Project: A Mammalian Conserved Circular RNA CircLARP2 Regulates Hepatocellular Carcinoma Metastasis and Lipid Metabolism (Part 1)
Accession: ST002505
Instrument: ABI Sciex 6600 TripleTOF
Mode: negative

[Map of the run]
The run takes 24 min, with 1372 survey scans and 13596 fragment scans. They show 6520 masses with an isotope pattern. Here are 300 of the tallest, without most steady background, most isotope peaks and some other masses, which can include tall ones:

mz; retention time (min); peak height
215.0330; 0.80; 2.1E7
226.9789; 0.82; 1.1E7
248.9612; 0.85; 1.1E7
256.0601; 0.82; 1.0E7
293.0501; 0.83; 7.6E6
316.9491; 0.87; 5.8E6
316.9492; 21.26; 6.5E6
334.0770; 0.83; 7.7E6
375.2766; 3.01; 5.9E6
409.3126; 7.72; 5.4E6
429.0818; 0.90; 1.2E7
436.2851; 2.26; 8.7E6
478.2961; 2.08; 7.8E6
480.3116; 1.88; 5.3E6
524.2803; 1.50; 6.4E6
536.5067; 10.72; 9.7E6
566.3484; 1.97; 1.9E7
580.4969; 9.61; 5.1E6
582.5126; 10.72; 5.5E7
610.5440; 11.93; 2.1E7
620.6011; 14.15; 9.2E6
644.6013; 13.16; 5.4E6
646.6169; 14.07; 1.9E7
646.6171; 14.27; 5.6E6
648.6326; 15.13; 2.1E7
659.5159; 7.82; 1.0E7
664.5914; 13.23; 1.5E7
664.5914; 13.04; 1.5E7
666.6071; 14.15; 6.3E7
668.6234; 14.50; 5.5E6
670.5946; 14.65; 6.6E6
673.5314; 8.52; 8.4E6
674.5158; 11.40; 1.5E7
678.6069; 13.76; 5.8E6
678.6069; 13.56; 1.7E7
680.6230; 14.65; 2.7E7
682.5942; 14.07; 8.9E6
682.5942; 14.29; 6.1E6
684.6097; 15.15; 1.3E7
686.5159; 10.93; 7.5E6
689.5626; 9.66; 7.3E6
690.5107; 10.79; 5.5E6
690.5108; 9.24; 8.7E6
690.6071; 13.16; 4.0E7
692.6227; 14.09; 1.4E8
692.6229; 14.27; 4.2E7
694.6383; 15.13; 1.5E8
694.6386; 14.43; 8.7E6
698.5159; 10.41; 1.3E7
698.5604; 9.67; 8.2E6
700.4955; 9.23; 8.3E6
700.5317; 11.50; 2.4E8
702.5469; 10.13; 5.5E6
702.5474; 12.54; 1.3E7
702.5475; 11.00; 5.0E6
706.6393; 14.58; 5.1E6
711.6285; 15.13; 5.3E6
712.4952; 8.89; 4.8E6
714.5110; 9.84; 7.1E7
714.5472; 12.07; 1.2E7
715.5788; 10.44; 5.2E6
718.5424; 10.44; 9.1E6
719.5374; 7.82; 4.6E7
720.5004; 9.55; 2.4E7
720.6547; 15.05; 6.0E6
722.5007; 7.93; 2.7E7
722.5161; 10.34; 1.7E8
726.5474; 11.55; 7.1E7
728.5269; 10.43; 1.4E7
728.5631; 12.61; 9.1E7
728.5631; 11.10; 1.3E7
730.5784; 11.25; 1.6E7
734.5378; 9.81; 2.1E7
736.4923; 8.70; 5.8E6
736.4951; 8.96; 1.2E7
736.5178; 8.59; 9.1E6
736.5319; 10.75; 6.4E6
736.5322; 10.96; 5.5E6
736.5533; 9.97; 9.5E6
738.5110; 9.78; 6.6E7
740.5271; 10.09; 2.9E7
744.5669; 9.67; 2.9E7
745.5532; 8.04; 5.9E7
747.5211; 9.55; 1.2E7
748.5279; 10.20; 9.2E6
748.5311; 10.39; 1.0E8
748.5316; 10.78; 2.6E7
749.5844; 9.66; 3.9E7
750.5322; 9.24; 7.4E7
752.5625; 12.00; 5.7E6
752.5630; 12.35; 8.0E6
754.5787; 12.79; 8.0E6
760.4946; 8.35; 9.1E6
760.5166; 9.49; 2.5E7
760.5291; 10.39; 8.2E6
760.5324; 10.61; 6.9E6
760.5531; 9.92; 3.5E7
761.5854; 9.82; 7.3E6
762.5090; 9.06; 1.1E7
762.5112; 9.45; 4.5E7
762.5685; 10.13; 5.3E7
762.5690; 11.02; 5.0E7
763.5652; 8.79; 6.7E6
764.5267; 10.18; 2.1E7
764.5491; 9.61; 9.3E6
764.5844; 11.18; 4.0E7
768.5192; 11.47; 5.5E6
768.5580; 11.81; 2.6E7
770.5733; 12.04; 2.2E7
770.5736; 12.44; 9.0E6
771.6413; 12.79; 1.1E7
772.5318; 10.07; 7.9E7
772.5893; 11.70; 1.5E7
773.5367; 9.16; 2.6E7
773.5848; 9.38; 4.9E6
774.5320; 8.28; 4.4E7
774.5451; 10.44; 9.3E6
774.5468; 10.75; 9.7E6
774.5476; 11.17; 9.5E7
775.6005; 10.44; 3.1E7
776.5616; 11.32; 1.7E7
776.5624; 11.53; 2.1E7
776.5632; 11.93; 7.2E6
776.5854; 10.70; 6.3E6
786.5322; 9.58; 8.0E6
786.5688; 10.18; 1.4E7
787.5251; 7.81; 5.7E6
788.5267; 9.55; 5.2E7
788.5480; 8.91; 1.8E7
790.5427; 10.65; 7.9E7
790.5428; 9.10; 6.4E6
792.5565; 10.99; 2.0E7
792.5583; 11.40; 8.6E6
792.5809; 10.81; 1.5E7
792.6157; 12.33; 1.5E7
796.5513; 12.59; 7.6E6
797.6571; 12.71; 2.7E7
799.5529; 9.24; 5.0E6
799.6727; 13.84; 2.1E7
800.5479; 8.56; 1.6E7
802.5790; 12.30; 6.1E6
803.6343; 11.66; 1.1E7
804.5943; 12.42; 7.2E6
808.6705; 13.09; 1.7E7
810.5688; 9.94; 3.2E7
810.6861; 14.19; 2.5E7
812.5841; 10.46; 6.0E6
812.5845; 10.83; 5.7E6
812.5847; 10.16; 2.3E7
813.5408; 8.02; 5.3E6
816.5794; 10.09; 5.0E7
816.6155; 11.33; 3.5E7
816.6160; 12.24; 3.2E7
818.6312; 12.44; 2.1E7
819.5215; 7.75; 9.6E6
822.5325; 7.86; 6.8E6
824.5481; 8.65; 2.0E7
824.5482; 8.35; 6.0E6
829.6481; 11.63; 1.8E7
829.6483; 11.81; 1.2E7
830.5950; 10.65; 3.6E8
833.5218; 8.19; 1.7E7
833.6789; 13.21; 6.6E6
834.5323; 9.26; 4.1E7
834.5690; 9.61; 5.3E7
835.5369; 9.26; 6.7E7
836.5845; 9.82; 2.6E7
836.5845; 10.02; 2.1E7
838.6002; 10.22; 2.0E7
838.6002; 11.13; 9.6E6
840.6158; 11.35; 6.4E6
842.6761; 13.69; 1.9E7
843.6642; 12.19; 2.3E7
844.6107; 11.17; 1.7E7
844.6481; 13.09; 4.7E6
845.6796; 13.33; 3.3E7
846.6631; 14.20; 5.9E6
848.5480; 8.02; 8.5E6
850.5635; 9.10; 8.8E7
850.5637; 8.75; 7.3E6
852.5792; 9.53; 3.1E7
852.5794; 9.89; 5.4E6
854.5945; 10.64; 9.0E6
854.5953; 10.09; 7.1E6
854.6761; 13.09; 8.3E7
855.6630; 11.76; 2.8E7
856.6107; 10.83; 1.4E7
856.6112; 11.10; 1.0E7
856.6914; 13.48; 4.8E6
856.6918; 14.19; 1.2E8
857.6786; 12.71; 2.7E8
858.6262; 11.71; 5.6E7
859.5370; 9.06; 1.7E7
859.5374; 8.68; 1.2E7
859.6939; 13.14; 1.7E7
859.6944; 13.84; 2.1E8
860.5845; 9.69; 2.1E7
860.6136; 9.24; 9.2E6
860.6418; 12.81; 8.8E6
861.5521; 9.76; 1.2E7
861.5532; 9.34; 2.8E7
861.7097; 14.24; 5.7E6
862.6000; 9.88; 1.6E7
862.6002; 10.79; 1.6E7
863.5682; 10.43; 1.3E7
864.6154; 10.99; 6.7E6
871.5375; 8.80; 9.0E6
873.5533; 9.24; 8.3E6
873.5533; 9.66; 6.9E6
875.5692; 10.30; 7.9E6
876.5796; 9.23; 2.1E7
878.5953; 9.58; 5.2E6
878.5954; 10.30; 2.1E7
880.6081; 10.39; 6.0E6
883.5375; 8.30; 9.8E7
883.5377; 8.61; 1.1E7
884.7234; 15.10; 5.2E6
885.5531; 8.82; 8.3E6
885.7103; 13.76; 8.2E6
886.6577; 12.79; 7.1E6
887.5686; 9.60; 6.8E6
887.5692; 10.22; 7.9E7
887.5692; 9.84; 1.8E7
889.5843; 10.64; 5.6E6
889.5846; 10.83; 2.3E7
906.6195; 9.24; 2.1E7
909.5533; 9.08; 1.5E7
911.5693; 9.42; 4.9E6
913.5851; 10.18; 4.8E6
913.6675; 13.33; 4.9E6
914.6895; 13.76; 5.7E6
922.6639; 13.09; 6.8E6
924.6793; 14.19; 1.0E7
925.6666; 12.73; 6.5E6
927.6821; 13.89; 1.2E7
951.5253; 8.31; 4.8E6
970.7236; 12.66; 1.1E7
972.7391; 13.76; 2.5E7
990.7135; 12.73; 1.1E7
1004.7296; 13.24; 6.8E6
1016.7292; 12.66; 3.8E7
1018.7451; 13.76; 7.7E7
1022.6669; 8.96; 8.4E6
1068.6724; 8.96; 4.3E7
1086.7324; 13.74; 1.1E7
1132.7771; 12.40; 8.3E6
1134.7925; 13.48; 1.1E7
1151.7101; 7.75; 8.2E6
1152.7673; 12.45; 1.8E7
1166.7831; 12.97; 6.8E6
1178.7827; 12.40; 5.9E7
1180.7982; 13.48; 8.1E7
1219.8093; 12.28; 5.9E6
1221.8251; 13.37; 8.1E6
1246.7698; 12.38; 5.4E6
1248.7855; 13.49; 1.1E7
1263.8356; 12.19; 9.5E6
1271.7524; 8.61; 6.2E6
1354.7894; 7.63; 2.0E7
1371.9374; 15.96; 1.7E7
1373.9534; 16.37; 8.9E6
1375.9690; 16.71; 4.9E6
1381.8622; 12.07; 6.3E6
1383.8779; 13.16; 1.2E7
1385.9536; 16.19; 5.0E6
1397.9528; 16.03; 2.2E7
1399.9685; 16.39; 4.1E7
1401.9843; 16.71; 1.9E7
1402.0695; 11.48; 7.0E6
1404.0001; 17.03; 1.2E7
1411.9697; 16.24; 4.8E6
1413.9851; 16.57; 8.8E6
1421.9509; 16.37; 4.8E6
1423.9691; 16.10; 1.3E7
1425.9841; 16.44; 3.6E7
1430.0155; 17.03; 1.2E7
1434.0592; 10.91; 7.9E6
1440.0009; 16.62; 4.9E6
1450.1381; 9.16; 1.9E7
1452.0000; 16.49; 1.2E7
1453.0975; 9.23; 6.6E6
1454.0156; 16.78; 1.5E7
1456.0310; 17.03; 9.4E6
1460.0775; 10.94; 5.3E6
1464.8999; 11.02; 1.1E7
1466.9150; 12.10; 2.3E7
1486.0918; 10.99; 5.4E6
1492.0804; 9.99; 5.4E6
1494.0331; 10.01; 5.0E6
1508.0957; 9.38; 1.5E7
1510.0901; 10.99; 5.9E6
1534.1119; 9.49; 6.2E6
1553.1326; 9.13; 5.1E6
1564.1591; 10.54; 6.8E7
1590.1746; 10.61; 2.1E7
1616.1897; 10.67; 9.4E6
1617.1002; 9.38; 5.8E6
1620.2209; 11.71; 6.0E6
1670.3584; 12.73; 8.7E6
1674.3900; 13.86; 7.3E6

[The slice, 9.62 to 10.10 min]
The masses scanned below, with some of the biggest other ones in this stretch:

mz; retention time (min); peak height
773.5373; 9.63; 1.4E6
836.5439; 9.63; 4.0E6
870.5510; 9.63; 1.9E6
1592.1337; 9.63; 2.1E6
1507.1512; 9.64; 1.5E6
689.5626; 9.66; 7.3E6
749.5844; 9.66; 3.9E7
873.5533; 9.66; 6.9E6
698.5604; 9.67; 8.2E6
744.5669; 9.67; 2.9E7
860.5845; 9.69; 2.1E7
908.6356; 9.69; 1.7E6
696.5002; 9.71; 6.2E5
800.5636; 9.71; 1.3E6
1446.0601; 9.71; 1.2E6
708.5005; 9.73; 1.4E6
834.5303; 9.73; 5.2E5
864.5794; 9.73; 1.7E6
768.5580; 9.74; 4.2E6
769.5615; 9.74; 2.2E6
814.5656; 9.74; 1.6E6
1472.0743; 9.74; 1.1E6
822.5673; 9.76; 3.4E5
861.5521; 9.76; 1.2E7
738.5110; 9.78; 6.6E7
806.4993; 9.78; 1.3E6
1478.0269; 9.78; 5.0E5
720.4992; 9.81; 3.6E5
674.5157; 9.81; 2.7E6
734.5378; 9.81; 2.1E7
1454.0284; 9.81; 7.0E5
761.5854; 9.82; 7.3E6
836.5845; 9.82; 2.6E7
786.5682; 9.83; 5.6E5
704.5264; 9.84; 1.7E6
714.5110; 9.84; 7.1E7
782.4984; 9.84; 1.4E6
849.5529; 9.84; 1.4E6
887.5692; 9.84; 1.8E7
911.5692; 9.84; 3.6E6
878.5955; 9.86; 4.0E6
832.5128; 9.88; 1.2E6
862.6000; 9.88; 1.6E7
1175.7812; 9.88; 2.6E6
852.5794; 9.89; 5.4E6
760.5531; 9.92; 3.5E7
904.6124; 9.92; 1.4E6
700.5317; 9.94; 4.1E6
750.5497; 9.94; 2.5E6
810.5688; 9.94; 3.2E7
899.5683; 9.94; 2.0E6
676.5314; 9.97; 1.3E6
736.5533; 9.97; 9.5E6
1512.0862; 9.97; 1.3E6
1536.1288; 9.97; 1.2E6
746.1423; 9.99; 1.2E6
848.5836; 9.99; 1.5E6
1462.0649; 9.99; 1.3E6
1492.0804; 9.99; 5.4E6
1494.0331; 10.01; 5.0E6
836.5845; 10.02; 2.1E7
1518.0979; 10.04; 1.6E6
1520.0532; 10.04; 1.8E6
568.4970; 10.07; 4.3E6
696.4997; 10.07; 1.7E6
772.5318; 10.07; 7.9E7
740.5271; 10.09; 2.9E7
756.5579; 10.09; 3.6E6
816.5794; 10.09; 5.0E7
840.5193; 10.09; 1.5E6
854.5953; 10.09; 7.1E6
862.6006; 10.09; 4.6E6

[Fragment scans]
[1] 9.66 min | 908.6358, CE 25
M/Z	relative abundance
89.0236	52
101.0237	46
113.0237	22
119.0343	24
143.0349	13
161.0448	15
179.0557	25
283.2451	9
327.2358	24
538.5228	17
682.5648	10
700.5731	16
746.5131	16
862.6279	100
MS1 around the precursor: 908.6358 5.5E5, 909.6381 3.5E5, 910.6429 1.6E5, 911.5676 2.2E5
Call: Ion formula C47H90NO15-; adduct and structure open.

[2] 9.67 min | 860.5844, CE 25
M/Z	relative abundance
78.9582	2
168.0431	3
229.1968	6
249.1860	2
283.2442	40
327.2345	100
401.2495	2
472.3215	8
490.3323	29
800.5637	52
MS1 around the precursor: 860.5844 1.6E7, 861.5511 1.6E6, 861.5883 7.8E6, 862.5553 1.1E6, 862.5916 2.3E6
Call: A weak lead: PC O-40:8, C48H82NO7P, [M+HCOO]-.
Peak formulas, by exact mass: 229.1968 C17H25-; 283.2442 C21H31-; 327.2345 C22H31O2-; 472.3215 C25H47NO5P-; 490.3323 C25H49NO6P-; 800.5637 C47H79NO7P- (loss of C2H4O2)

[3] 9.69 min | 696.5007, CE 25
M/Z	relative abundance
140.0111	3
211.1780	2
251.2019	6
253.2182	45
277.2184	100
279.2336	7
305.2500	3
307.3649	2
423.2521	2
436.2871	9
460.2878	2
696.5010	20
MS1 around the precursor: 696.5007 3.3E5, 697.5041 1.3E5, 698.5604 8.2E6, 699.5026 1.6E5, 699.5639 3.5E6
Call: C39H71NO7P-; most likely C39H72NO7P as [M-H]-. No structure assigned.
Peak formulas, by exact mass: 251.2019 C16H27O2-; 253.2182 C16H29O2-; 277.2184 C18H29O2-; 279.2336 C18H31O2-; 696.5010 precursor

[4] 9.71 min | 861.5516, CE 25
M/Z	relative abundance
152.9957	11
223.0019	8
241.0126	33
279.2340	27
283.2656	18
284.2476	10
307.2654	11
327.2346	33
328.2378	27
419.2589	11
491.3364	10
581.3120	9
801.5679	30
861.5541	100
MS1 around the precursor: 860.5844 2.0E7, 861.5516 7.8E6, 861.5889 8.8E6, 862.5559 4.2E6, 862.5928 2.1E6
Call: C45H82O13P-; most likely C45H83O13P as [M-H]-. No structure assigned. A better scan would help confirm this. The spectrum may be mixed.
Peak formulas, by exact mass: 152.9957 C3H6O5P-; 223.0019 C6H8O7P-; 241.0126 C6H10O8P-; 279.2340 C18H31O2-; 283.2656 C18H35O2-; 307.2654 C20H35O2-; 327.2346 C22H31O2-; 419.2589 C21H40O6P-; 581.3120 C27H50O11P-; 861.5541 precursor

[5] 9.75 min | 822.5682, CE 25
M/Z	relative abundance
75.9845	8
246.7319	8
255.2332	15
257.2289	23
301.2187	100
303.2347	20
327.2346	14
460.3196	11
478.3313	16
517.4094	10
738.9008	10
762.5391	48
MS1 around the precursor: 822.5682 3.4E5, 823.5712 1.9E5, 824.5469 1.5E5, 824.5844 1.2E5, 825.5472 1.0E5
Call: Best ion formula, uncertain: C46H81NO9P-.
Peak formulas, by exact mass: 255.2332 C16H31O2-; 257.2289 C19H29-; 301.2187 C20H29O2-; 303.2347 C20H31O2-; 327.2346 C22H31O2-; 460.3196 C28H44O5-•; 478.3313 C24H49NO6P-

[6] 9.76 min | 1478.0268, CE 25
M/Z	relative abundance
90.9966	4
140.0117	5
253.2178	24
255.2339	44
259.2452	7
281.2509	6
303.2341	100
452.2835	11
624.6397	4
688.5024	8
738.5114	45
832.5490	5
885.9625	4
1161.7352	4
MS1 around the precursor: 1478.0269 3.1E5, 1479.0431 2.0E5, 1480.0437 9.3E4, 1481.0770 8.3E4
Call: Best ion formula, uncertain: C82H147N2O16P2-. Another ion of the same compound would help confirm this.
Peak formulas, by exact mass: 140.0117 C2H7NO4P-; 253.2178 C16H29O2-; 255.2339 C16H31O2-; 303.2341 C20H31O2-

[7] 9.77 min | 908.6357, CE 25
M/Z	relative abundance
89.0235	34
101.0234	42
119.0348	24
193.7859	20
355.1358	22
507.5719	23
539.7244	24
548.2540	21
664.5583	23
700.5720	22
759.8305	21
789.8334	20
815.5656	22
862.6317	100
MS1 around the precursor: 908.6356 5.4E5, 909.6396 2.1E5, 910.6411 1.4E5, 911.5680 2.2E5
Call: Ion formula C47H90NO15-; adduct and structure open. A better scan would help confirm this.

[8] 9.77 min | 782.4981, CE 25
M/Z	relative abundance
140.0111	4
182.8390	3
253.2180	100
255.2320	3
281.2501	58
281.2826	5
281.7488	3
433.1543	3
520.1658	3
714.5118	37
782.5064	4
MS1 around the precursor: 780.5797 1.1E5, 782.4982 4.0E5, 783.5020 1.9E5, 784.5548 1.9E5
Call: Probably PE 34:2, C39H74NO8P, as [M-H+HCOONa]-. Another ion of the same compound would help confirm this.
Peak formulas, by exact mass: 253.2180 C16H29O2-; 281.2501 C18H33O2-; 714.5118 C39H73NO8P- (loss of CHNaO2); 782.5064 precursor

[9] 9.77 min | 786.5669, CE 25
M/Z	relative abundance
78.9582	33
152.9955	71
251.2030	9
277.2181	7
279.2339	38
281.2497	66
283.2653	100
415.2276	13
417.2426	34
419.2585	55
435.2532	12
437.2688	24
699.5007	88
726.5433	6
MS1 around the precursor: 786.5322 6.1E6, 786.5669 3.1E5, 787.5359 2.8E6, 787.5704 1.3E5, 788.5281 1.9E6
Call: C43H81NO9P-; most likely C43H82NO9P as [M-H]-. No structure assigned. The spectrum may be mixed.
Peak formulas, by exact mass: 152.9955 C3H6O5P-; 251.2030 C16H27O2-; 277.2181 C18H29O2-; 279.2339 C18H31O2-; 281.2497 C18H33O2-; 283.2653 C18H35O2-; 415.2276 C21H36O6P-; 417.2426 C21H38O6P-; 419.2585 C21H40O6P-; 435.2532 C21H40O7P-; 437.2688 C21H42O7P-; 699.5007 C39H72O8P- (loss of C4H9NO)

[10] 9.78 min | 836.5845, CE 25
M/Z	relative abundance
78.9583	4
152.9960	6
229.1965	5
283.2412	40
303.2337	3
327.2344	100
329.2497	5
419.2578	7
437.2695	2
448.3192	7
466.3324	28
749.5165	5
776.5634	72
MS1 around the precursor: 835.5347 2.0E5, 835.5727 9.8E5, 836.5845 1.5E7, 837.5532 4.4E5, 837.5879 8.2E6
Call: A weak lead: PC O-38:6, C46H82NO7P, [M+HCOO]-.
Peak formulas, by exact mass: 152.9960 C3H6O5P-; 229.1965 C17H25-; 327.2344 C22H31O2-; 329.2497 C22H33O2-; 419.2578 C21H40O6P-; 466.3324 C23H49NO6P-; 749.5165 C43H74O8P- (loss of C4H9NO); 776.5634 C45H79NO7P- (loss of C2H4O2)

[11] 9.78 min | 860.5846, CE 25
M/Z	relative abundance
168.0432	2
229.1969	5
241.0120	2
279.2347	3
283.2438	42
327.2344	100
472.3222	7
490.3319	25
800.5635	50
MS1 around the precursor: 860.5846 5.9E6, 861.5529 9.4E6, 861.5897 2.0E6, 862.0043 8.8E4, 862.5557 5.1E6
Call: A weak lead: PC O-40:8, C48H82NO7P, [M+HCOO]-.
Peak formulas, by exact mass: 229.1969 C17H25-; 283.2438 C21H31-; 327.2344 C22H31O2-; 472.3222 C25H47NO5P-; 490.3319 C25H49NO6P-; 800.5635 C47H79NO7P- (loss of C2H4O2)

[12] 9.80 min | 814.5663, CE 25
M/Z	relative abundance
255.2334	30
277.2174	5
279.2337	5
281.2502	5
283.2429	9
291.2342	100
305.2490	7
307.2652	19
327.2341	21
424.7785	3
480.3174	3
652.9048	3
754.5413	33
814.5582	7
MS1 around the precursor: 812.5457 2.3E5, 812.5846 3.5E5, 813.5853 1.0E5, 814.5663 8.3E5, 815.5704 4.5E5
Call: Fragments are those of a phosphatidylcholine. Mass fits PC 16:0_19:3, C43H80NO8P, as [M+HCOO]-.
Peak formulas, by exact mass: 255.2334 C16H31O2-; 277.2174 C18H29O2-; 279.2337 C18H31O2-; 281.2502 C18H33O2-; 291.2342 C19H31O2-; 305.2490 C20H33O2-; 307.2652 C20H35O2-; 327.2341 C22H31O2-; 754.5413 C42H77NO8P- (loss of C2H4O2); 814.5582 precursor

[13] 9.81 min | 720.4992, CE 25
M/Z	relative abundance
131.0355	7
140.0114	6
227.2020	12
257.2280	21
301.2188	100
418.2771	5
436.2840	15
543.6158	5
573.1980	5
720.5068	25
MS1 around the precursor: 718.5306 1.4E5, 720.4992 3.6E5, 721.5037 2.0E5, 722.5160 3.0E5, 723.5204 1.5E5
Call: A weak lead: PE O-36:6, C41H72NO7P, [M-H]-.
Peak formulas, by exact mass: 131.0355 C5H7O4-; 140.0114 C2H7NO4P-; 227.2020 C14H27O2-; 257.2280 C19H29-; 301.2188 C20H29O2-; 436.2840 C21H43NO6P-; 720.5068 precursor

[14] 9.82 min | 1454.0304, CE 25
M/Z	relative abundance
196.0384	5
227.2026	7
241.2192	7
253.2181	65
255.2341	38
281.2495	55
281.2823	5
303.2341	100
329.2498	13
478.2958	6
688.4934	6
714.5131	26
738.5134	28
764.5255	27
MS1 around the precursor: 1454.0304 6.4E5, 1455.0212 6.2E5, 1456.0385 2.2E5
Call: Best ion formula, uncertain: C80H147N2O16P2-. Class: Glycerophospholipids. Another ion of the same compound would help confirm this.
Peak formulas, by exact mass: 196.0384 C5H11NO5P-; 227.2026 C14H27O2-; 253.2181 C16H29O2-; 255.2341 C16H31O2-; 281.2495 C18H33O2-; 303.2341 C20H31O2-; 478.2958 C23H45NO7P-

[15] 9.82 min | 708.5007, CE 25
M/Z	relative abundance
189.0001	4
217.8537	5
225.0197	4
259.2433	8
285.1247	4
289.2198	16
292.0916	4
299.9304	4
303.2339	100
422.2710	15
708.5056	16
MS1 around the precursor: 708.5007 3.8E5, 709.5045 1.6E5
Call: C40H71NO7P-; most likely C40H72NO7P as [M-H]-. No structure assigned.
Peak formulas, by exact mass: 259.2433 C19H31-; 303.2339 C20H31O2-; 708.5056 precursor

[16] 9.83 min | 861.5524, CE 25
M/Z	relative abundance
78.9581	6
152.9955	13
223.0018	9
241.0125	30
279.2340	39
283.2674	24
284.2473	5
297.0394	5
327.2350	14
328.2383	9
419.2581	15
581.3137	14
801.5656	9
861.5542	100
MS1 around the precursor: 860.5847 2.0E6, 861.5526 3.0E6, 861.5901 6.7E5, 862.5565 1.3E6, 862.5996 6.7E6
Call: C45H82O13P-; most likely C45H83O13P as [M-H]-. No structure assigned.
Peak formulas, by exact mass: 152.9955 C3H6O5P-; 223.0018 C6H8O7P-; 241.0125 C6H10O8P-; 279.2340 C18H31O2-; 297.0394 C9H14O9P-; 327.2350 C22H31O2-; 419.2581 C21H40O6P-; 861.5542 precursor

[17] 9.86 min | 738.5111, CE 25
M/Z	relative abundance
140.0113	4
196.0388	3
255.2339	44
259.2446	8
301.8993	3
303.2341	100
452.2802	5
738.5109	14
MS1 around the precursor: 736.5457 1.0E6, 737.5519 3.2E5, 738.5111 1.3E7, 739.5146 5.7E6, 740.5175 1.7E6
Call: The fragments point to phosphatidylethanolamine: PE 16:0_20:4, C41H74NO8P, [M-H]-.
Peak formulas, by exact mass: 255.2339 C16H31O2-; 259.2446 C19H31-; 303.2341 C20H31O2-; 452.2802 C21H43NO7P-; 738.5109 precursor

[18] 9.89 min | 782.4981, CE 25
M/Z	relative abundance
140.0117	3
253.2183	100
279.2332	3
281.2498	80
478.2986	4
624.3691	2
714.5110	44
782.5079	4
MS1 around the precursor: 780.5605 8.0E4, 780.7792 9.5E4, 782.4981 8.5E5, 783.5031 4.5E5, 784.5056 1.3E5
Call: Probably PE 34:2, C39H74NO8P, as [M-H+HCOONa]-. Another ion of the same compound would help confirm this.
Peak formulas, by exact mass: 253.2183 C16H29O2-; 281.2498 C18H33O2-; 714.5110 C39H73NO8P- (loss of CHNaO2)

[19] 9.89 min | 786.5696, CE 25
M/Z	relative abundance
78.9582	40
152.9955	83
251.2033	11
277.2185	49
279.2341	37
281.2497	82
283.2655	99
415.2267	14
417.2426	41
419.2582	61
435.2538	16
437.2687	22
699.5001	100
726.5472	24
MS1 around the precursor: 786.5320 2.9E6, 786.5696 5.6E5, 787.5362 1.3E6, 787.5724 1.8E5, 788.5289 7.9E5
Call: Best ion formula, uncertain: C43H81NO9P-. The spectrum may be mixed.
Peak formulas, by exact mass: 152.9955 C3H6O5P-; 251.2033 C16H27O2-; 277.2185 C18H29O2-; 279.2341 C18H31O2-; 281.2497 C18H33O2-; 283.2655 C18H35O2-; 415.2267 C21H36O6P-; 417.2426 C21H38O6P-; 419.2582 C21H40O6P-; 435.2538 C21H40O7P-; 437.2687 C21H42O7P-; 699.5001 C39H72O8P- (loss of C4H9NO); 726.5472 C41H77NO7P- (loss of C2H4O2)

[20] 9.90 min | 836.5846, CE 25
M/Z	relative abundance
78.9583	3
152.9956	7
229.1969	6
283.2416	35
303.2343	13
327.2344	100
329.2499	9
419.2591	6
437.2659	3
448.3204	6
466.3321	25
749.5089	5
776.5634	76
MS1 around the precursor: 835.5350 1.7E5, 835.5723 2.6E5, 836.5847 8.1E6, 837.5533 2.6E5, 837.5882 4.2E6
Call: A weak lead: PC O-38:6, C46H82NO7P, [M+HCOO]-.
Peak formulas, by exact mass: 152.9956 C3H6O5P-; 229.1969 C17H25-; 303.2343 C20H31O2-; 327.2344 C22H31O2-; 329.2499 C22H33O2-; 419.2591 C21H40O6P-; 448.3204 C23H47NO5P-; 466.3321 C23H49NO6P-; 776.5634 C45H79NO7P- (loss of C2H4O2)

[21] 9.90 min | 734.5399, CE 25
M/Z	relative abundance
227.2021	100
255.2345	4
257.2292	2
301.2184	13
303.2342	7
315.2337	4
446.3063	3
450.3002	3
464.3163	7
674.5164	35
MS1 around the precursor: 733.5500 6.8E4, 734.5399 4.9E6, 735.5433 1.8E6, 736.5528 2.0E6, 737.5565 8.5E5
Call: A weak lead: PC O-30:1, C38H76NO7P, [M+HCOO]-.
Peak formulas, by exact mass: 227.2021 C14H27O2-; 301.2184 C20H29O2-; 303.2342 C20H31O2-; 315.2337 C21H31O2-; 464.3163 C23H47NO6P-; 674.5164 C37H73NO7P- (loss of C2H4O2)

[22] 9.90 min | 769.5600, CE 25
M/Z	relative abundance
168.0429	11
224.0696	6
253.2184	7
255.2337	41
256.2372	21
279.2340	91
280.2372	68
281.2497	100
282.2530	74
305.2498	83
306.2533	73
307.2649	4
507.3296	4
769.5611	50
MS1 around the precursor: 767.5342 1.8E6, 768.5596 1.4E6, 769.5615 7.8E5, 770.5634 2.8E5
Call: [M-H]- of PE 38:3, C43H80NO8P. The selected precursor is its M+1 isotope peak.

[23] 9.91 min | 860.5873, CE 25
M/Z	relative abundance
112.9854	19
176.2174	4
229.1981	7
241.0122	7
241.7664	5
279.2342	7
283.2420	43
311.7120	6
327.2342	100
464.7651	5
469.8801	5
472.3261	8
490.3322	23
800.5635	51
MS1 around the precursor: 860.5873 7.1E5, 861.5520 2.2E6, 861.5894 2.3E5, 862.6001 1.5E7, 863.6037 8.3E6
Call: A weak lead: PC O-40:8, C48H82NO7P, [M+HCOO]-.
Peak formulas, by exact mass: 241.0122 C6H10O8P-; 279.2342 C18H31O2-; 327.2342 C22H31O2-; 490.3322 C25H49NO6P-; 800.5635 C47H79NO7P- (loss of C2H4O2)

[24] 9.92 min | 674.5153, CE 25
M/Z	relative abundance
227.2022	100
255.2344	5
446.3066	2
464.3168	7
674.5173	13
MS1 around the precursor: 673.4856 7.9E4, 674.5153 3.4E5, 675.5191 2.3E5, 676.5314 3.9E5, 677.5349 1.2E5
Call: Appears at about the same time as scan 21, which has this ion among its fragments, so it may be a piece formed before the scan. Going by this scan only: Ion formula C37H73NO7P-; adduct and structure open.
Peak formulas, by exact mass: 227.2022 C14H27O2-; 255.2344 C16H31O2-; 464.3168 C23H47NO6P-; 674.5173 precursor

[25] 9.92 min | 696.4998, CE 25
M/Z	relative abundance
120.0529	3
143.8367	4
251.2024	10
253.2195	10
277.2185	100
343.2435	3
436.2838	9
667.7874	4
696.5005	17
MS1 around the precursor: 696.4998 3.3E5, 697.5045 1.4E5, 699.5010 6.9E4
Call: C39H71NO7P-; most likely C39H72NO7P as [M-H]-. No structure assigned. Class: Glycerophospholipids.
Peak formulas, by exact mass: 251.2024 C16H27O2-; 277.2185 C18H29O2-; 436.2838 C21H43NO6P-; 696.5005 precursor

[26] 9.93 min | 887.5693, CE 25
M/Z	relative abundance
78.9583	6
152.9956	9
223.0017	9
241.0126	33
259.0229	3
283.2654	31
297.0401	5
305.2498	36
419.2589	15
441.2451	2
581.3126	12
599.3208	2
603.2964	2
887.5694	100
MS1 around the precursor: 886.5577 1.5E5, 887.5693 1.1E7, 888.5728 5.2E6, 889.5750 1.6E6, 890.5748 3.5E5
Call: Level 3: PI 18:0_20:3 | C47H85O13P | [M-H]-.
Peak formulas, by exact mass: 152.9956 C3H6O5P-; 223.0017 C6H8O7P-; 241.0126 C6H10O8P-; 259.0229 C6H12O9P-; 283.2654 C18H35O2-; 305.2498 C20H33O2-; 419.2589 C21H40O6P-; 441.2451 C30H33O3-; 581.3126 C27H50O11P-; 599.3208 C27H52O12P-; 603.2964 C29H48O11P-; 887.5694 precursor

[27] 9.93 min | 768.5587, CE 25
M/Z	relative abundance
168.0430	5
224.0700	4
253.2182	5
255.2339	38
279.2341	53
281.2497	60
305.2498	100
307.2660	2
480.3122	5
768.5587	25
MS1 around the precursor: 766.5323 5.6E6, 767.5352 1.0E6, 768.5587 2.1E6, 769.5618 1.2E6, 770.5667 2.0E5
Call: Comes out with scan 12, and together they fit one molecule, C43H80NO8P, as [M+HCOO]- there and [M-H]- here. [M-H]- of PE 38:3, C43H80NO8P.
Peak formulas, by exact mass: 168.0430 C4H11NO4P-; 253.2182 C16H29O2-; 255.2339 C16H31O2-; 279.2341 C18H31O2-; 281.2497 C18H33O2-; 305.2498 C20H33O2-; 480.3122 C23H47NO7P-; 768.5587 precursor

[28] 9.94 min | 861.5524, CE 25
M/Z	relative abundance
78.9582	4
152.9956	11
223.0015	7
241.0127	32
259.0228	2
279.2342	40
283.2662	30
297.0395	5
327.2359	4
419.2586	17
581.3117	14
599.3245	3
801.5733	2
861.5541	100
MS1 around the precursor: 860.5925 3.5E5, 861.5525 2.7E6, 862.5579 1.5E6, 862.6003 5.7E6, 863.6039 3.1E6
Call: Lipid: PI 18:0_18:2 (C45H83O13P, [M-H]-).
Peak formulas, by exact mass: 152.9956 C3H6O5P-; 223.0015 C6H8O7P-; 241.0127 C6H10O8P-; 259.0228 C6H12O9P-; 279.2342 C18H31O2-; 283.2662 C18H35O2-; 297.0395 C9H14O9P-; 419.2586 C21H40O6P-; 581.3117 C27H50O11P-; 861.5541 precursor

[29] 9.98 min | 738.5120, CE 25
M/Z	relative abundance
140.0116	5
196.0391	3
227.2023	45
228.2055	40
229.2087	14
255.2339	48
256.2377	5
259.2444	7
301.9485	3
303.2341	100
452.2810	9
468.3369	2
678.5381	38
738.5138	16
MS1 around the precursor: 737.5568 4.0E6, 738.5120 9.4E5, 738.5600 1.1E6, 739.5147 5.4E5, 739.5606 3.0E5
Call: C41H73NO8P-; most likely C41H74NO8P as [M-H]-. No structure assigned.
Peak formulas, by exact mass: 140.0116 C2H7NO4P-; 227.2023 C14H27O2-; 255.2339 C16H31O2-; 259.2444 C19H31-; 303.2341 C20H31O2-; 452.2810 C21H43NO7P-; 738.5138 precursor

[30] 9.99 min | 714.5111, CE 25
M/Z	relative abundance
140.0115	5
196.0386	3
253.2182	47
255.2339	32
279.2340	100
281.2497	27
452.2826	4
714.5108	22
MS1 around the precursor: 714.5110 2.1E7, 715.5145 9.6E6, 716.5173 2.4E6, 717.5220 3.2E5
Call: This mass peaks at the same time as that of scan 8, and together they fit one molecule, C39H74NO8P, as [M-H+HCOONa]- there and [M-H]- here. Lipid: PE 34:2 (C39H74NO8P, [M-H]-).
Peak formulas, by exact mass: 140.0115 C2H7NO4P-; 253.2182 C16H29O2-; 255.2339 C16H31O2-; 279.2340 C18H31O2-; 281.2497 C18H33O2-; 714.5108 precursor

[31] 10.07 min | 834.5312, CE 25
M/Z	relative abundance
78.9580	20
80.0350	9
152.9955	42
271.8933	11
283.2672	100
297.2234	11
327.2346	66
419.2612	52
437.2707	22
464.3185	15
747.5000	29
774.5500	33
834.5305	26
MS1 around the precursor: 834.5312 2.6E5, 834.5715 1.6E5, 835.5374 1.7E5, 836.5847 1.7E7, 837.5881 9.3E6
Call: Ion formula C46H77NO10P-; adduct and structure open. Class: Glycerophospholipids.
Peak formulas, by exact mass: 80.0350 CH6NO3-; 152.9955 C3H6O5P-; 297.2234 C21H29O-; 327.2346 C22H31O2-; 419.2612 C28H35O3-; 437.2707 C28H37O4-; 464.3185 C30H42NO3-; 747.5000 C43H72O8P- (loss of C3H5NO2); 834.5305 precursor

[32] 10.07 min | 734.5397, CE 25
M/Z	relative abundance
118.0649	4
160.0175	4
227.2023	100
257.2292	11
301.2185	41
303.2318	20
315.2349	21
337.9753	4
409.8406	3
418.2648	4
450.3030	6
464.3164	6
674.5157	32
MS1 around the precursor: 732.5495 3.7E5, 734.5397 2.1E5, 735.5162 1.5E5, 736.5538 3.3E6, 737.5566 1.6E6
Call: A weak lead: PC O-30:1, C38H76NO7P, [M+HCOO]-.
Peak formulas, by exact mass: 160.0175 C5H7NO3P-; 227.2023 C14H27O2-; 257.2292 C19H29-; 301.2185 C20H29O2-; 315.2349 C21H31O2-; 464.3164 C23H47NO6P-; 674.5157 C37H73NO7P- (loss of C2H4O2)

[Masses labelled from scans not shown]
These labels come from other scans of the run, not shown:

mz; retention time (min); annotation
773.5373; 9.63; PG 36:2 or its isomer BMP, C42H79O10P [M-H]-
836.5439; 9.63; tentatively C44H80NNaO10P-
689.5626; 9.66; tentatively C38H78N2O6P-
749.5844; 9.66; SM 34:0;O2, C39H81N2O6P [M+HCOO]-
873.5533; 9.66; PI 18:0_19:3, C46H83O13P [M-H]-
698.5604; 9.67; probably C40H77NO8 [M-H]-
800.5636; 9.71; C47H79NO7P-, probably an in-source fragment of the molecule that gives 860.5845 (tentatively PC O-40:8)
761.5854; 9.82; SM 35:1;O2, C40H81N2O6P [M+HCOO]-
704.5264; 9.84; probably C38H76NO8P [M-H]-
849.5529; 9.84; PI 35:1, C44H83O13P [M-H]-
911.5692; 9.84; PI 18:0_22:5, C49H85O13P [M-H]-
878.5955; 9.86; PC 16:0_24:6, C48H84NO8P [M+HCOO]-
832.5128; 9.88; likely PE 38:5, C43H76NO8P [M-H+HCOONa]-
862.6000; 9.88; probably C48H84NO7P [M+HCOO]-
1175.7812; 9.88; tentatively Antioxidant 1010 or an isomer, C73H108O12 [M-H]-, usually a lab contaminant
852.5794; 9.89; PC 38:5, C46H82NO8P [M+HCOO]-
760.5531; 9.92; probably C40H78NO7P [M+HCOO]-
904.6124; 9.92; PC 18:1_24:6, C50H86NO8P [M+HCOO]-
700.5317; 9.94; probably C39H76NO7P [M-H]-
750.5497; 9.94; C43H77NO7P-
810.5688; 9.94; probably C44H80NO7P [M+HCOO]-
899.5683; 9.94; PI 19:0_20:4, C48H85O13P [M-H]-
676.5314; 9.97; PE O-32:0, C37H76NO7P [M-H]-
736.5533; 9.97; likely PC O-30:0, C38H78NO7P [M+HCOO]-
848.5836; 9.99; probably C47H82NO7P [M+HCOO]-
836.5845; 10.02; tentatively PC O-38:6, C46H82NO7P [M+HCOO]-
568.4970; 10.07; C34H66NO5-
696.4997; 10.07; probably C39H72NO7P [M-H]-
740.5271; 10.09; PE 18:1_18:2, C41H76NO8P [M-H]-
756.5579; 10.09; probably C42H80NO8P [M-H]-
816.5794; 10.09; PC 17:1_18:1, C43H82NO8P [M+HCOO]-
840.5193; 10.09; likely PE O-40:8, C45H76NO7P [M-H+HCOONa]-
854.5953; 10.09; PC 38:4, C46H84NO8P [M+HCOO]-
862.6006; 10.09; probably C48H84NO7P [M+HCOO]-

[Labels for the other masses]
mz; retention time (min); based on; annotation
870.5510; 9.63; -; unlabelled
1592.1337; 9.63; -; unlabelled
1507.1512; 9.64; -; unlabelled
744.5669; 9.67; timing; probably [M+HCOO]- of the molecule that gives 698.5604 (C40H77NO8)
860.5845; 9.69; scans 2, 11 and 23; tentatively PC O-40:8, C48H82NO7P [M+HCOO]-
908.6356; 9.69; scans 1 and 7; probably C47H90NO15-
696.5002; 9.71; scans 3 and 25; probably C39H72NO7P [M-H]-
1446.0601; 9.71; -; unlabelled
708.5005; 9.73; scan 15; probably C40H72NO7P [M-H]-
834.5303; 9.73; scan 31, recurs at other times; C46H77NO10P- (perhaps background, or a peak's tail)
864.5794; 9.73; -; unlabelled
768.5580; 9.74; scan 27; PE 38:3, C43H80NO8P [M-H]-
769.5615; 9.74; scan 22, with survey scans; probably an isotope peak of 768.5580
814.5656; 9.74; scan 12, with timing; probably [M+HCOO]- of the molecule that gives 768.5580 (PE 38:3)
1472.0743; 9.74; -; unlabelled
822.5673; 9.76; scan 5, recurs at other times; tentatively C46H81NO9P- (perhaps background, or a peak's tail)
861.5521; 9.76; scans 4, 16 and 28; PI 18:0_18:2, C45H83O13P [M-H]-
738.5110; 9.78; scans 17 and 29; PE 16:0_20:4, C41H74NO8P [M-H]-
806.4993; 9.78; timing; probably [M-H+HCOONa]- of the molecule that gives 738.5110 (PE 16:0_20:4)
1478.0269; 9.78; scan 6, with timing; probably [2M-H]- of the molecule that gives 738.5110 (PE 16:0_20:4)
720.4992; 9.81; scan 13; tentatively PE O-36:6, C41H72NO7P [M-H]-
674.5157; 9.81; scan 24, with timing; C37H73NO7P-, probably an in-source fragment of the molecule that gives 734.5378 (tentatively PC O-30:1)
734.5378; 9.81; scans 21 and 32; tentatively PC O-30:1, C38H76NO7P [M+HCOO]-
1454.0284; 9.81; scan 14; tentatively C80H147N2O16P2-
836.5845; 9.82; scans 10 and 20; tentatively PC O-38:6, C46H82NO7P [M+HCOO]-
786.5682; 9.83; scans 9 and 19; probably C43H82NO9P [M-H]- (the spectrum may be mixed)
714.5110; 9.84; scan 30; PE 34:2, C39H74NO8P [M-H]-
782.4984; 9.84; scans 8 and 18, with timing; probably [M-H+HCOONa]- of the molecule that gives 714.5110 (PE 34:2)
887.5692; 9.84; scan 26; PI 18:0_20:3, C47H85O13P [M-H]-
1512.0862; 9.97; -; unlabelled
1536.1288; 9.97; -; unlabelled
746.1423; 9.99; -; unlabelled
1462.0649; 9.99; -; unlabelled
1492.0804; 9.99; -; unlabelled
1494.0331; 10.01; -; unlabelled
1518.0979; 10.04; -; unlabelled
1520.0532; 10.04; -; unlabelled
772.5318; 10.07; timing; probably [M-H]- of the molecule that gives 840.5193 (likely PE O-40:8)

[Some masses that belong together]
- At 9.67 min, 2 masses probably come from one molecule, C40H77NO8: 698.5604 [M-H]- and 744.5669 [M+HCOO]-.
- At 9.69 min, 2 masses probably come from one molecule, tentatively PC O-40:8 (C48H82NO7P): 860.5845 [M+HCOO]- and 800.5636 fragment.
- At 9.74 min, 2 masses probably come from one molecule, PE 38:3 (C43H80NO8P): 768.5580 [M-H]- and 814.5656 [M+HCOO]-.
- At 9.78 min, 3 masses probably come from one molecule, PE 16:0_20:4 (C41H74NO8P): 738.5110 [M-H]-, 806.4993 [M-H+HCOONa]- and 1478.0269 [2M-H]-.
- At 9.81 min, 2 masses probably come from one molecule, tentatively PC O-30:1 (C38H76NO7P): 734.5378 [M+HCOO]- and 674.5157 fragment.
- At 9.84 min, 2 masses probably come from one molecule, PE 34:2 (C39H74NO8P): 714.5110 [M-H]- and 782.4984 [M-H+HCOONa]-.
- At 10.09 min, 2 masses probably come from one molecule, likely PE O-40:8 (C45H76NO7P): 840.5193 [M-H+HCOONa]- and 772.5318 [M-H]-.